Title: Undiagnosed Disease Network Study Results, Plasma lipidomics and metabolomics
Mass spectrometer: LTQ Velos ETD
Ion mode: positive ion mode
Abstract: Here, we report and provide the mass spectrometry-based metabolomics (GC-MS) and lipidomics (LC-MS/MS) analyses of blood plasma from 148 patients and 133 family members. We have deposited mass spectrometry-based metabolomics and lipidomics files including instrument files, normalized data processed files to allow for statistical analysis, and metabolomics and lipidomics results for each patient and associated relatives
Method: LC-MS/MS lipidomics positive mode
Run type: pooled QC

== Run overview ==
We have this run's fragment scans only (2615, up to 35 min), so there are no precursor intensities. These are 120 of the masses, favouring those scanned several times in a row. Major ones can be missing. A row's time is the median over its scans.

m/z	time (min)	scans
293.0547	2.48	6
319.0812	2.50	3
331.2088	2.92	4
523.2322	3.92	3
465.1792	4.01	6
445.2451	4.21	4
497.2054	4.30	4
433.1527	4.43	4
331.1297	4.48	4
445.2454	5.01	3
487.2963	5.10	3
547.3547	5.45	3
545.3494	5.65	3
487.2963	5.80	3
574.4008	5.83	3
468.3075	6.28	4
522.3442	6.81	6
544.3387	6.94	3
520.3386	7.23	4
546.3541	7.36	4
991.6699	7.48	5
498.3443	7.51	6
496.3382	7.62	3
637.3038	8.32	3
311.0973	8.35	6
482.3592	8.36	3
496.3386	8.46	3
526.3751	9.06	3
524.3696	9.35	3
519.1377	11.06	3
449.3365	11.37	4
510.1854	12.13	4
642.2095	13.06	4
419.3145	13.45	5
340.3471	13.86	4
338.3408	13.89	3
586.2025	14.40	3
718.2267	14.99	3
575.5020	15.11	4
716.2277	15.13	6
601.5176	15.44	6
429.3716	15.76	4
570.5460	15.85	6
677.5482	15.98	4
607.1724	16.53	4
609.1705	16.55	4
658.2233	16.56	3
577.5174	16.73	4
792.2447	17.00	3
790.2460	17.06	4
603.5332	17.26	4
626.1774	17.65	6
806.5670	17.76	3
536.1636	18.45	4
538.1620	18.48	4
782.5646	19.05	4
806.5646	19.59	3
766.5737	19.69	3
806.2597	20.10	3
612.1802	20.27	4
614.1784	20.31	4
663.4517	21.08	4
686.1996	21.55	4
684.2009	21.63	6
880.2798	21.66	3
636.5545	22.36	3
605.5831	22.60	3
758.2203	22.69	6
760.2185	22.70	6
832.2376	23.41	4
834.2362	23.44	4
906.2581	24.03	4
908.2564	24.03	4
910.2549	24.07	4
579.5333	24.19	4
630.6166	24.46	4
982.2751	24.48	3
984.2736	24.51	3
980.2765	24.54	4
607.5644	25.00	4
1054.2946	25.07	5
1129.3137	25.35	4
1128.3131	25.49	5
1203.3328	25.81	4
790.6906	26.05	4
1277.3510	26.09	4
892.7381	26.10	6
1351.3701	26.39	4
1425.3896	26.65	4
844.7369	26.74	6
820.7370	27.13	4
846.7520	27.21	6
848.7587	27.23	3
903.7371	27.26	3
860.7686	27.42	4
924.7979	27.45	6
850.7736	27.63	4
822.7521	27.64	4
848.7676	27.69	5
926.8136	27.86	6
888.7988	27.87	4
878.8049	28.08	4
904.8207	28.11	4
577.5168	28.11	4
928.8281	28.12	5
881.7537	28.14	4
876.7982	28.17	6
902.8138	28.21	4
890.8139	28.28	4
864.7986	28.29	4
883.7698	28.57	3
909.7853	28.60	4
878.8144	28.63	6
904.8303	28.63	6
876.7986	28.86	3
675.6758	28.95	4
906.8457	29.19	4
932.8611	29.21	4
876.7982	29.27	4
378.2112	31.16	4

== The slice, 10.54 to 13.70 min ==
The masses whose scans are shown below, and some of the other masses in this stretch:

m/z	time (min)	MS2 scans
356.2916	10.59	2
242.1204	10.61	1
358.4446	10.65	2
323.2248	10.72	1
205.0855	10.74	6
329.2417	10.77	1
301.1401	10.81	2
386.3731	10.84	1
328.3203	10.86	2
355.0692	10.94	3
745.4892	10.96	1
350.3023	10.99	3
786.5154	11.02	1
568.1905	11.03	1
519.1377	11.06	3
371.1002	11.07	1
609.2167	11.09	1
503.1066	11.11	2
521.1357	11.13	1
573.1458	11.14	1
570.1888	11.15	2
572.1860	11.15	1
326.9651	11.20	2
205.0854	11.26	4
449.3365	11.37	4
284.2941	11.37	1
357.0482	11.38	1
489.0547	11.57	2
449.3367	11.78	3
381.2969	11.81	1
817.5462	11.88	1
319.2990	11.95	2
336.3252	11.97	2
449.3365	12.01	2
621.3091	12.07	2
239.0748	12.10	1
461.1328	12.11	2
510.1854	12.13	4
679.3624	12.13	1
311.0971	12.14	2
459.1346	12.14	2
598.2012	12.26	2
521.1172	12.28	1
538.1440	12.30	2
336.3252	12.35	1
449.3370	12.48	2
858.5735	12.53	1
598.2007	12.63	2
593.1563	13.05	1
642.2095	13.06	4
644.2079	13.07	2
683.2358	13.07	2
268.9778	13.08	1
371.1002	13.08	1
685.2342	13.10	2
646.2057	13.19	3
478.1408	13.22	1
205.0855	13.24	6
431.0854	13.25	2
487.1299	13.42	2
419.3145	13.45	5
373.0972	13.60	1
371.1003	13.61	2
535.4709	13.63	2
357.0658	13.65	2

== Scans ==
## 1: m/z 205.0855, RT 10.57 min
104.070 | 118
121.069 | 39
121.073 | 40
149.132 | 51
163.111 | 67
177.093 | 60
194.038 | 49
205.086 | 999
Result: Best ion formula, uncertain: C12H13O3+. A better scan would help confirm this.

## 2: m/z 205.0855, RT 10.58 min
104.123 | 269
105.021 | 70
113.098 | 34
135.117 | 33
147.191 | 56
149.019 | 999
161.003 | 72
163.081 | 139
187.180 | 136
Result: Best ion formula, uncertain: C12H13O3+. A better scan would help confirm this. Much of the strong signal is not assigned to this ion.

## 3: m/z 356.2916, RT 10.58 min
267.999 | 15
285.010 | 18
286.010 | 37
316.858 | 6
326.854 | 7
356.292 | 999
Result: Composition C22H39NNaO+; not identified further. This ion alone may not settle the call.

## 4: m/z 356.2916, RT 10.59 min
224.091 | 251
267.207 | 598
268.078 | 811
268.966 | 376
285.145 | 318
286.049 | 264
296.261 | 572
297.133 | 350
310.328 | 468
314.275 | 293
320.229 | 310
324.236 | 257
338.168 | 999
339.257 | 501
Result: Composition C22H39NNaO+; not identified further. This ion alone may not settle the call. Much of the strong signal is not assigned to this ion.

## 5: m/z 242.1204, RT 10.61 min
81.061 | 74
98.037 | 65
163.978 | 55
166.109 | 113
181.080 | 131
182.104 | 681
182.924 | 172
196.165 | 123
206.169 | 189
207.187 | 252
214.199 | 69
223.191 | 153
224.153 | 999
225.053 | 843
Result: Best ion formula, uncertain: C12H20NO2S+. A better scan would help confirm this. Much of the strong signal is not assigned to this ion.

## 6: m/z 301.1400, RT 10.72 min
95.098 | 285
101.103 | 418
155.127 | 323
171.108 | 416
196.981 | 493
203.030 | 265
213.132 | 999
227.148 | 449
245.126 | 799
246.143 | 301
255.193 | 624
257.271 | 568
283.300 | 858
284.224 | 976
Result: Best ion formula, uncertain: C16H22NaO4+. A better scan would help confirm this.

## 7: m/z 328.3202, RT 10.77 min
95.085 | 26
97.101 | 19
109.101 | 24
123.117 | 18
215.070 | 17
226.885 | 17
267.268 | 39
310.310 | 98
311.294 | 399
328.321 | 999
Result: Likely NAE 18:0, CCCCCCCCCCCCCCCCCC(=O)NCCO or a close isomer (C20H41NO2, [M+H]+).
Annotated peaks:
- 95.085: C7H11+
- 97.101: C7H13+
- 109.101: C8H13+
- 123.117: C9H15+
- 267.268: C18H35O+
- 310.310: C20H40NO+
- 311.294: C20H39O2+
- 328.321: C20H42NO2+ (precursor)

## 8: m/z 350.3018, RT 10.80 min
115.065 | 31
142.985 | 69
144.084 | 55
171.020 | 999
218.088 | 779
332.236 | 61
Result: Composition C20H41NNaO2+; not identified further. This ion alone may not settle the call.

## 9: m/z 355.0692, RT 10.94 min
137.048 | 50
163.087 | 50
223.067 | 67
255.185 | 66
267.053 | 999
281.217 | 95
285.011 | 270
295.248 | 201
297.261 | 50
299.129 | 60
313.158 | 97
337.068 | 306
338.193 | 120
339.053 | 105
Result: Reads as siloxane background ion. A better scan would help confirm this.

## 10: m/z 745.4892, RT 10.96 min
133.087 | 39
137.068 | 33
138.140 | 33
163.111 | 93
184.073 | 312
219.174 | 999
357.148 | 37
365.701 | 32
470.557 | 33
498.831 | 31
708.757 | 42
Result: Fragments with one fitting formula: 163.111 C11H15O+. Ranked ion formulas (unconfirmed): C42H70N2O7P+ 0.12. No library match.

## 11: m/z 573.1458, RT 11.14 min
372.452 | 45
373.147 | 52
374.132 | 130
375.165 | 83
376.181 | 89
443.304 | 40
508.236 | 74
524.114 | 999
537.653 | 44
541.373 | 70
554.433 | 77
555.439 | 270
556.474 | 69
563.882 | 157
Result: No confident formula. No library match.

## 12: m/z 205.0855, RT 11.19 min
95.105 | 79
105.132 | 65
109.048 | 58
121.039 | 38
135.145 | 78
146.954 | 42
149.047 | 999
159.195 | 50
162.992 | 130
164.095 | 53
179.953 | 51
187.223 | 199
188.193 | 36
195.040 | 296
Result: Best ion formula, uncertain: C12H13O3+. A better scan would help confirm this. Much of the strong signal is not assigned to this ion.

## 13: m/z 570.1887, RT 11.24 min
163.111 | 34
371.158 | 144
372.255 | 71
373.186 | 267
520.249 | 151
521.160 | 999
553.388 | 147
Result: Ranked ion formulas (unconfirmed): C28H32N3O8S+ 0.09. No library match.

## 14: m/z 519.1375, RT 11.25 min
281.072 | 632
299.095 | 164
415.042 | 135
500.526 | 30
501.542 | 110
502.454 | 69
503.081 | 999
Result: Reads as siloxane background ion. A better scan would help confirm this.

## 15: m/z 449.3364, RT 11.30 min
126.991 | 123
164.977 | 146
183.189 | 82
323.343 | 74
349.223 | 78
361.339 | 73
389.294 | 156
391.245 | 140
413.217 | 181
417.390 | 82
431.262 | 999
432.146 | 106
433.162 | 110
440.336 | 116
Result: Best ion formula, uncertain: C26H45N2O4+. A better scan would help confirm this. Much of the strong signal is not assigned to this ion.

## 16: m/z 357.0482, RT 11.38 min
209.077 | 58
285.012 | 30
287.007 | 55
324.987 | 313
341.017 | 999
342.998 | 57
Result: Reads as siloxane background ion.

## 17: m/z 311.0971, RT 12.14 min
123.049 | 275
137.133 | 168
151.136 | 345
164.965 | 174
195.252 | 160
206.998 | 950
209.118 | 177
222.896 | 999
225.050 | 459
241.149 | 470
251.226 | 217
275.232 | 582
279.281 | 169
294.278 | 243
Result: Reads as siloxane background ion. A better scan would help confirm this.

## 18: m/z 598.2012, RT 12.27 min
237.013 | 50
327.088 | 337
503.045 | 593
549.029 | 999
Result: Reads as siloxane background ion. A better scan would help confirm this.

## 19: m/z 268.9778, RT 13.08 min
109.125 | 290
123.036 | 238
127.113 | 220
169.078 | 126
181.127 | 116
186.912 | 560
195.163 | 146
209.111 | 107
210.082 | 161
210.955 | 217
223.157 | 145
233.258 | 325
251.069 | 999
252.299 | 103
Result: Reads as inorganic or metal-containing ion. A better scan would help confirm this.

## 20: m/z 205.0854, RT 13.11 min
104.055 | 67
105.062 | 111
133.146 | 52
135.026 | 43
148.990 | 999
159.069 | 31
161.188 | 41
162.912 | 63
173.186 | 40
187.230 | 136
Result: Best ion formula, uncertain: C12H13O3+. A better scan would help confirm this. Much of the strong signal is not assigned to this ion.

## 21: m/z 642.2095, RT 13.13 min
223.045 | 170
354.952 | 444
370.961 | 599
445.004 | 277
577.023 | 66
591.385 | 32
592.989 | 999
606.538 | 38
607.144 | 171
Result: Reads as siloxane background ion. A better scan would help confirm this.

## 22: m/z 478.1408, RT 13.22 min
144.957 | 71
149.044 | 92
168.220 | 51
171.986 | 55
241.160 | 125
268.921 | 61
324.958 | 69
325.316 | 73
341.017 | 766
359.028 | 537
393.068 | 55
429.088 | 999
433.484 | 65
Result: Reads as siloxane background ion.

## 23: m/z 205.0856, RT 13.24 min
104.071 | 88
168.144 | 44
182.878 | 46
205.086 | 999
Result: Composition C12H13O3+; not identified further. A better scan would help confirm this.

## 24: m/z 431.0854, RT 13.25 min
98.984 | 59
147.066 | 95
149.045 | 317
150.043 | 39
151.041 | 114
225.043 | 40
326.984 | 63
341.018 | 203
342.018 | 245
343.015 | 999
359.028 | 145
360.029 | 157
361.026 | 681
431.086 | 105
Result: Reads as metal adduct ion.

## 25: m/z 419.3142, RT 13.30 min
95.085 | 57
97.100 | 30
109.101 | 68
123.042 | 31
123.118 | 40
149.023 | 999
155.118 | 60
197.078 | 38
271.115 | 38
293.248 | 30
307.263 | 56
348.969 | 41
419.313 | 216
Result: Ion C26H43O4+, likely [M+H]+ of C26H42O4; structure open. Likely class: Benzene and substituted derivatives.
Annotated peaks:
- 95.085: C7H11+
- 109.101: C8H13+
- 123.118: C9H15+
- 149.023: C8H5O3+
- 307.263: C20H35O2+
- 419.313: C26H43O4+ (precursor)
Ranked candidates for C26H42O4 [M+H]+:
- 2-(16-methylheptadecoxycarbonyl)benzoic acid, CC(C)CCCCCCCCCCCCCCCOC(=O)c1ccccc1C(=O)O, p=0.09
- Diisononyl phthalate, CC(C)CCCCCCOC(=O)c1ccccc1C(=O)OCCCCCCC(C)C, p=0.08
- 2-octadecoxycarbonylbenzoic acid, CCCCCCCCCCCCCCCCCCOC(=O)c1ccccc1C(=O)O, p=0.05
- 2-(2,15-dimethylhexadecan-8-yloxycarbonyl)benzoic acid, CC(C)CCCCCCC(CCCCCC(C)C)OC(=O)c1ccccc1C(=O)O, p=0.03
- other, p=0.75

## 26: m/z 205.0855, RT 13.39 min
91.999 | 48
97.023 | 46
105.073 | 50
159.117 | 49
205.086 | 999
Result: Best ion formula, uncertain: C12H13O3+. A better scan would help confirm this.

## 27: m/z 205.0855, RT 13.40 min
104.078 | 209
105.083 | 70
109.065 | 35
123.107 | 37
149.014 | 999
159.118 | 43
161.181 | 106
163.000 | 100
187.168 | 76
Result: Composition C12H13O3+; not identified further. A better scan would help confirm this. Much of the strong signal is not assigned to this ion.

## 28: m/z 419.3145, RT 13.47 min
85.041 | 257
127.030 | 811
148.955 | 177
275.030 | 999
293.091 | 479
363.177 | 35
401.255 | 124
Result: Composition C26H43O4+; not identified further. A better scan would help confirm this. Much of the strong signal is not assigned to this ion.

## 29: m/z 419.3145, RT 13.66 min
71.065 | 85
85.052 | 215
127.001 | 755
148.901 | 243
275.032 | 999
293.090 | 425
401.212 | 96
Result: Composition C26H43O4+; not identified further. A better scan would help confirm this. Much of the strong signal is not assigned to this ion.

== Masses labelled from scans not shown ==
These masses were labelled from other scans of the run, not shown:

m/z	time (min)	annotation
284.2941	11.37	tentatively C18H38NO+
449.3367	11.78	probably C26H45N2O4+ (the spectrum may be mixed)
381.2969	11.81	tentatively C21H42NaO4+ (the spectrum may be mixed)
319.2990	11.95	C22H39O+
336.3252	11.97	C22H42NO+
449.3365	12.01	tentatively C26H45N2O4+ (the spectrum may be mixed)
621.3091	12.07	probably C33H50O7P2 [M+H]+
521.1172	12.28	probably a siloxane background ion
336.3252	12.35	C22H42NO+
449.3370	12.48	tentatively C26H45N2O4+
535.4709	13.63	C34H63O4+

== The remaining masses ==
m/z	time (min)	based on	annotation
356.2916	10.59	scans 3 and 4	probably C22H39NNaO+
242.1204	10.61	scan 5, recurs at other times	tentatively C12H20NO2S+ (the spectrum may be mixed) (perhaps background, or a peak's tail)
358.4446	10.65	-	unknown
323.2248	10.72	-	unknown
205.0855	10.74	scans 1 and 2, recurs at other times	tentatively C12H13O3+ (perhaps background, or a peak's tail)
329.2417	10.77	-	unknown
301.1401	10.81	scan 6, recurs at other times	tentatively C16H22NaO4+ (perhaps background, or a peak's tail)
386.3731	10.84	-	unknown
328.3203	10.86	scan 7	likely NAE 18:0 or an isomer, C20H41NO2 [M+H]+
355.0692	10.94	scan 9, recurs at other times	probably a siloxane background ion (perhaps background, or a peak's tail)
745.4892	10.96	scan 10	unknown
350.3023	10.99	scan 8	probably C20H41NNaO2+
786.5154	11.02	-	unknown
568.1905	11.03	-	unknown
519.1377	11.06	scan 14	probably a siloxane background ion
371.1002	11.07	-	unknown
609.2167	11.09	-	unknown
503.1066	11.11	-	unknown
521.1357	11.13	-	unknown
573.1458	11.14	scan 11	unknown
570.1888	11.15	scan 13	unknown
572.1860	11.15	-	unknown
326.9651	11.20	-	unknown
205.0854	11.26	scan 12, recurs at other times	tentatively C12H13O3+ (the spectrum may be mixed) (perhaps background, or a peak's tail)
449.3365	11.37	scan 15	tentatively C26H45N2O4+ (the spectrum may be mixed)
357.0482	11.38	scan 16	probably a siloxane background ion
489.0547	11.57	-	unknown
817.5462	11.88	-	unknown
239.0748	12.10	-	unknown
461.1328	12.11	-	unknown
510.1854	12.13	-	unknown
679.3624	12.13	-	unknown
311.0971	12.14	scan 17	probably a siloxane background ion
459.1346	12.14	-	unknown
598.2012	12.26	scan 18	probably a siloxane background ion
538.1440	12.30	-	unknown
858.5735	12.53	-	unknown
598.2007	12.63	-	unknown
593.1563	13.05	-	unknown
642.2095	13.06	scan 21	probably a siloxane background ion
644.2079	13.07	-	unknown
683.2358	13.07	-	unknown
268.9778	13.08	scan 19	probably an inorganic or metal-containing ion
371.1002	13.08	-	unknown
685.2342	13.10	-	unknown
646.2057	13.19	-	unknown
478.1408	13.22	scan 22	probably a siloxane background ion
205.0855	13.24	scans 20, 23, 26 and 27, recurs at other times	tentatively C12H13O3+ (the spectrum may be mixed) (perhaps background, or a peak's tail)
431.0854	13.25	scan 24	probably a metal adduct ion
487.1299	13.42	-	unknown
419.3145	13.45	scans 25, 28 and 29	probably C26H42O4 [M+H]+
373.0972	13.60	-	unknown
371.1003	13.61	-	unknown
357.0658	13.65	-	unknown